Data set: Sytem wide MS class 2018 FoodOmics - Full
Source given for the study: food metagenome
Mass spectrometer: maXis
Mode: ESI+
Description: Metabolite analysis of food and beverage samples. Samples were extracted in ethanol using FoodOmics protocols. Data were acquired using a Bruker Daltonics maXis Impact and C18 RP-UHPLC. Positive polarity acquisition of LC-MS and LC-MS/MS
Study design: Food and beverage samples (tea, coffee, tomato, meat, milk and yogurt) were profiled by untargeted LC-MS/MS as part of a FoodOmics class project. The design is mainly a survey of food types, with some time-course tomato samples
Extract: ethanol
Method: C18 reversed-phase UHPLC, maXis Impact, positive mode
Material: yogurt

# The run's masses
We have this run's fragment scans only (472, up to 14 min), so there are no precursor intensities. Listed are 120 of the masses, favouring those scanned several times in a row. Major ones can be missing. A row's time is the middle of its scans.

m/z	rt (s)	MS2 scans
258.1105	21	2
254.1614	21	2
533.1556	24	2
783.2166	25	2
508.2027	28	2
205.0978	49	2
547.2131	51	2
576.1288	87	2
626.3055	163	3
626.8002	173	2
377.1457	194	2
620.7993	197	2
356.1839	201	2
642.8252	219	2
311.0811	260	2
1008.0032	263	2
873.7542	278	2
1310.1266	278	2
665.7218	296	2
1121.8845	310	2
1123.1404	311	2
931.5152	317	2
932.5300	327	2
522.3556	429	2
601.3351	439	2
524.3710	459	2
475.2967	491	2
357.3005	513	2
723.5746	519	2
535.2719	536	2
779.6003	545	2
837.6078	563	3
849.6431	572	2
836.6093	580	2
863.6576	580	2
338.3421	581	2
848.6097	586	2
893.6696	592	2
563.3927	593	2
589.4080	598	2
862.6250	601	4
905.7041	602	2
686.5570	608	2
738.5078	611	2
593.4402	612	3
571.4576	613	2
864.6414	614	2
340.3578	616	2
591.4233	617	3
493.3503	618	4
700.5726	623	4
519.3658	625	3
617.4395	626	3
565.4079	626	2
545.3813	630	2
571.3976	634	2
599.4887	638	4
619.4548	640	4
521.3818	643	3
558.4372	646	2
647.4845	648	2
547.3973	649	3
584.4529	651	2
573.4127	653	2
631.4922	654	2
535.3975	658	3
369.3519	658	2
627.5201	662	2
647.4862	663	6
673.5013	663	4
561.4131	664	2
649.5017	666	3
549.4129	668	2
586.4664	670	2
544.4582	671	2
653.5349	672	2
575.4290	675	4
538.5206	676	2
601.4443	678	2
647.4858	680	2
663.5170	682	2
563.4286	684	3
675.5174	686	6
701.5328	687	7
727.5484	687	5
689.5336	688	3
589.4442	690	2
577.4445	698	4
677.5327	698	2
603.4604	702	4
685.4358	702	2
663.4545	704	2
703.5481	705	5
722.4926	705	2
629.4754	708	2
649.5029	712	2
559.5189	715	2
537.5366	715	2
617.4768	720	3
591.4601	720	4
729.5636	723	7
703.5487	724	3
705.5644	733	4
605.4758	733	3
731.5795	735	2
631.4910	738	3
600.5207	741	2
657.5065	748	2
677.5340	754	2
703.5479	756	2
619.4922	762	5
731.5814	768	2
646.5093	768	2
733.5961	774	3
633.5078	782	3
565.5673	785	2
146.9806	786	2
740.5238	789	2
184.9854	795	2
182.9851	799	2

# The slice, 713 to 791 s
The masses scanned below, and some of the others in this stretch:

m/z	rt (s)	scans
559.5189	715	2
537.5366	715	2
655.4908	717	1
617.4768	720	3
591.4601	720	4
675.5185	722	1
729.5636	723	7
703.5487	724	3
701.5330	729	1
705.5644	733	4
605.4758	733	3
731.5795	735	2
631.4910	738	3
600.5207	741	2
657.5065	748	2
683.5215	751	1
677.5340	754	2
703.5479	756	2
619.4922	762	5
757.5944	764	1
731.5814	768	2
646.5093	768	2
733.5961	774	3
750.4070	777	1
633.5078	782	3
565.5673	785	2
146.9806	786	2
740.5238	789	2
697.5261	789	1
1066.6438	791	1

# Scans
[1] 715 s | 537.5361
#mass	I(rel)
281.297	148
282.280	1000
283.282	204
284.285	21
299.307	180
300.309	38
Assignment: [M+H]+ of C34H68N2O2; a weak lead is N-[2-(hexadecanoylamino)ethyl]hexadecanamide, CCCCCCCCCCCCCCCC(=O)NCCNC(=O)CCCCCCCCCCCCCCC or something close to it. Estimated probability 0.68.
Assigned peaks: 299.307 C18H39N2O+; 282.280 C18H36NO+; 281.297 C18H37N2+

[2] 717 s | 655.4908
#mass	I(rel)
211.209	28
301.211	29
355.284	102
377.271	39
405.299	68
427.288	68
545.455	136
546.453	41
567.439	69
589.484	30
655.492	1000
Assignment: Ion C39H68NaO6+, likely [M+Na]+ of C39H68O6; structure open. This scan alone may not settle the call. Estimated probability 0.77.
Assigned peaks: 655.492 precursor; 567.439 C35H60NaO4+ (C4H8O2 lost); 545.455 C33H62NaO4+ (C6H6O2 lost); 405.299 C23H42NaO4+; 377.271 C23H37O4+

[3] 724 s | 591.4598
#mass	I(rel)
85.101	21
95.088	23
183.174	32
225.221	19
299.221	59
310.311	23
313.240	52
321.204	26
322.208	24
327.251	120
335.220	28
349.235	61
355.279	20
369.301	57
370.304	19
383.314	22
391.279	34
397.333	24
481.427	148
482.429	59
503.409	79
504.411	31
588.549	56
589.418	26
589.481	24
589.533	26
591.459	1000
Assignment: Ion formula probably C34H64NaO6+.
Assigned peaks: 591.459 precursor; 503.409 C30H56NaO4+ (C4H8O2 lost); 481.427 C30H57O4+ (C4H7NaO2 lost); 397.333 C24H45O4+ (C10H19NaO2 lost); 383.314 C21H44NaO4+; 369.301 C22H41O4+; 335.220 C18H32NaO4+; 327.251 C17H36NaO4+; 299.221 C15H32NaO4+; 225.221 C15H29O+; 183.174 C12H23O+; 85.101 C6H13+

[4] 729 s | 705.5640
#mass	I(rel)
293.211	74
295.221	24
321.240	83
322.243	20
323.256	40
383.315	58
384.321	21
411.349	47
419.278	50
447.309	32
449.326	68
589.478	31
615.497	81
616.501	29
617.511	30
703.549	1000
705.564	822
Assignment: Ion formula probably C41H78NaO7+. This scan alone may not settle the call.

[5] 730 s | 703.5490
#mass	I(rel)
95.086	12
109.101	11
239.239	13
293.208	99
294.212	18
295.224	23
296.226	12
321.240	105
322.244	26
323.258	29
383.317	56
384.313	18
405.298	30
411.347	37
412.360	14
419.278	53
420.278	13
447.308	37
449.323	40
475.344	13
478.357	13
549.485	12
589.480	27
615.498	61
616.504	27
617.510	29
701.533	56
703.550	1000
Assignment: By mass alone: 109.101 C8H13+, 95.086 C7H11+. No formula scored well. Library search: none.

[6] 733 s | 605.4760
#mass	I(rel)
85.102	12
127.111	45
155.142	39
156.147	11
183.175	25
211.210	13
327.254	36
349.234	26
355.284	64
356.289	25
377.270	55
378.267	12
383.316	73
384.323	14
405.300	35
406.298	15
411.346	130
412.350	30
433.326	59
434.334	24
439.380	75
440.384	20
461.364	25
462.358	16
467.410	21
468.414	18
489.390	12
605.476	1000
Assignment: Ion C35H66NaO6+, likely [M+Na]+ of C35H66O6; structure open. This scan alone may not settle the call. Estimated probability 0.92.
Assigned peaks: 605.476 precursor; 439.380 C27H51O4+ (C8H15NaO2 lost); 411.346 C23H48NaO4+ (C12H18O2 lost); 405.300 C23H42NaO4+; 355.284 C19H40NaO4+; 327.254 C19H35O4+; 183.175 C12H23O+; 85.102 C6H13+

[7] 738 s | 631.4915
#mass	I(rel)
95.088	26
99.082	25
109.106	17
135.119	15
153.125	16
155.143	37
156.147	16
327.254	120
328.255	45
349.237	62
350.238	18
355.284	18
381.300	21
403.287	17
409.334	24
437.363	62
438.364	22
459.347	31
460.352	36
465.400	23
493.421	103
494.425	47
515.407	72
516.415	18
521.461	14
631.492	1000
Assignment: Ion formula probably C37H68NaO6+.

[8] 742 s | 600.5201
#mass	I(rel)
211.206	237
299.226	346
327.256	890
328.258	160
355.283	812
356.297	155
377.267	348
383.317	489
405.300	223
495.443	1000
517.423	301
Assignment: Composition C35H70NO6+; not identified further. Estimated probability 1.00. Class: Glycerolipids.
Assigned peaks: 495.443 C31H59O4+ (C4H11NO2 lost); 383.317 C23H43O4+; 327.256 C22H33NO+•; 299.226 C20H29NO+•; 211.206 C14H27O+

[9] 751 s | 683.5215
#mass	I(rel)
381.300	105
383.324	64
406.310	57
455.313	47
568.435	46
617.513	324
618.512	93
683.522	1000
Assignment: Reads as inorganic or metal-containing ion. Estimated probability 0.80.

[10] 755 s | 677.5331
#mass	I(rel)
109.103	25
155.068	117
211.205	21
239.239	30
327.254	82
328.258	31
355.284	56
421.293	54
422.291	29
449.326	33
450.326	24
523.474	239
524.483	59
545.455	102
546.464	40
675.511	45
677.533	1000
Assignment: Ion formula probably C39H74NaO7+.
Assigned peaks: 677.533 precursor; 545.455 C33H62NaO4+ (C6H12O3 lost); 523.474 C33H63O4+ (C6H11NaO3 lost); 449.326 C25H46NaO5+; 421.293 C23H42NaO5+; 327.254 C19H35O4+; 239.239 C16H31O+; 155.068 C6H12NaO3+

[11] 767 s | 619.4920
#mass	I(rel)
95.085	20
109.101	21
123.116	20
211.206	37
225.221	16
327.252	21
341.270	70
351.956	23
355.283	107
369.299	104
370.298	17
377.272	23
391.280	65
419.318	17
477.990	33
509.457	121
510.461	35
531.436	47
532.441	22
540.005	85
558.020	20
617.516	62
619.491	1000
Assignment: Ion C36H68NaO6+, likely [M+Na]+ of C36H68O6; structure open.

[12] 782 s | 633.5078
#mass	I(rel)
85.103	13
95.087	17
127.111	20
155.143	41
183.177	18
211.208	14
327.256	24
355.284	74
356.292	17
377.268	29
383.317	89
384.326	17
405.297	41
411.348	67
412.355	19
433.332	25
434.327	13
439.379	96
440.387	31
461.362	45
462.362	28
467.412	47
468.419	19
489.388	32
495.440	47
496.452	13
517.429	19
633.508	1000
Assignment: Ion formula probably C37H70NaO6+.
Assigned peaks: 633.508 precursor; 495.440 C29H60NaO4+ (C8H10O2 lost); 467.412 C29H55O4+ (C8H15NaO2 lost); 461.362 C27H50NaO4+ (C10H20O2 lost); 439.379 C27H51O4+ (C10H19NaO2 lost); 433.332 C25H46NaO4+; 383.317 C23H43O4+; 377.268 C21H38NaO4+; 355.284 C19H40NaO4+; 327.256 C19H35O4+; 155.143 C10H19O+

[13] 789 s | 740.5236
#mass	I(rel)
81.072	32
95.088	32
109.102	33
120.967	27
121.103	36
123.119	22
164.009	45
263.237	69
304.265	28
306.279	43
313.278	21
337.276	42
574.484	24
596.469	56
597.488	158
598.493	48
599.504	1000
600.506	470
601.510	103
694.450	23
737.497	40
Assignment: PE 36:4, C41H74NO8P, [M+H]+; phosphatidylethanolamine by its class-specific fragments.
Assigned peaks: 337.276 C21H37O3+; 306.279 C20H36NO+; 263.237 C18H31O+

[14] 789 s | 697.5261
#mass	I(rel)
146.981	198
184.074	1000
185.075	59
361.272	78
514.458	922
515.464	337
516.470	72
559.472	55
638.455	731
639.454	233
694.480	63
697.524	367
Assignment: Composition C37H75N2NaO6P+; not identified further. Estimated probability 0.98.
Assigned peaks: 697.524 precursor; 638.455 C34H66NNaO6P+ (C3H9N lost)

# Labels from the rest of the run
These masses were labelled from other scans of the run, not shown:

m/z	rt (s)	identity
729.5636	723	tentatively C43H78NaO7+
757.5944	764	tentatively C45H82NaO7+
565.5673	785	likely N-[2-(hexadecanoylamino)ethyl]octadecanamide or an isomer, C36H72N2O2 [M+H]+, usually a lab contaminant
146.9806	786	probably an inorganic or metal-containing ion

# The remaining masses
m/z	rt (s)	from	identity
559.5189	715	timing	probably [M+Na]+ of the molecule that gives 537.5366 (tentatively N-[2-(hexadecanoylamino)ethyl]hexadecanamide or an isomer), usually a lab contaminant
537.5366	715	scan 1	tentatively N-[2-(hexadecanoylamino)ethyl]hexadecanamide or an isomer, C34H68N2O2 [M+H]+, usually a lab contaminant
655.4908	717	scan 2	probably C39H68O6 [M+Na]+
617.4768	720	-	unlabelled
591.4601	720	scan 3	tentatively C34H64NaO6+
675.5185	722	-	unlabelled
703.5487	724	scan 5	unlabelled
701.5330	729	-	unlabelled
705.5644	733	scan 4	tentatively C41H78NaO7+
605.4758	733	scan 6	probably C35H66O6 [M+Na]+
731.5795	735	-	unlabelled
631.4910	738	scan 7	tentatively C37H68NaO6+
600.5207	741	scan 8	C35H70NO6+
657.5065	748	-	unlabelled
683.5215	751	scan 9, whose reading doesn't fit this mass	unlabelled
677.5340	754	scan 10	tentatively C39H74NaO7+
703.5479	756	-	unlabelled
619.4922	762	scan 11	probably C36H68O6 [M+Na]+
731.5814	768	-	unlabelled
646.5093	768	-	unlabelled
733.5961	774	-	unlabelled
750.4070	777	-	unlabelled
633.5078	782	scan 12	tentatively C37H70NaO6+
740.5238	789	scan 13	PE 36:4, C41H74NO8P [M+H]+
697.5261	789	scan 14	C37H75N2NaO6P+
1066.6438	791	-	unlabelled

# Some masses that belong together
- At 715 s, 2 masses probably come from one molecule, tentatively N-[2-(hexadecanoylamino)ethyl]hexadecanamide or an isomer (C34H68N2O2), usually a lab contaminant: 537.5366 [M+H]+ and 559.5189 [M+Na]+.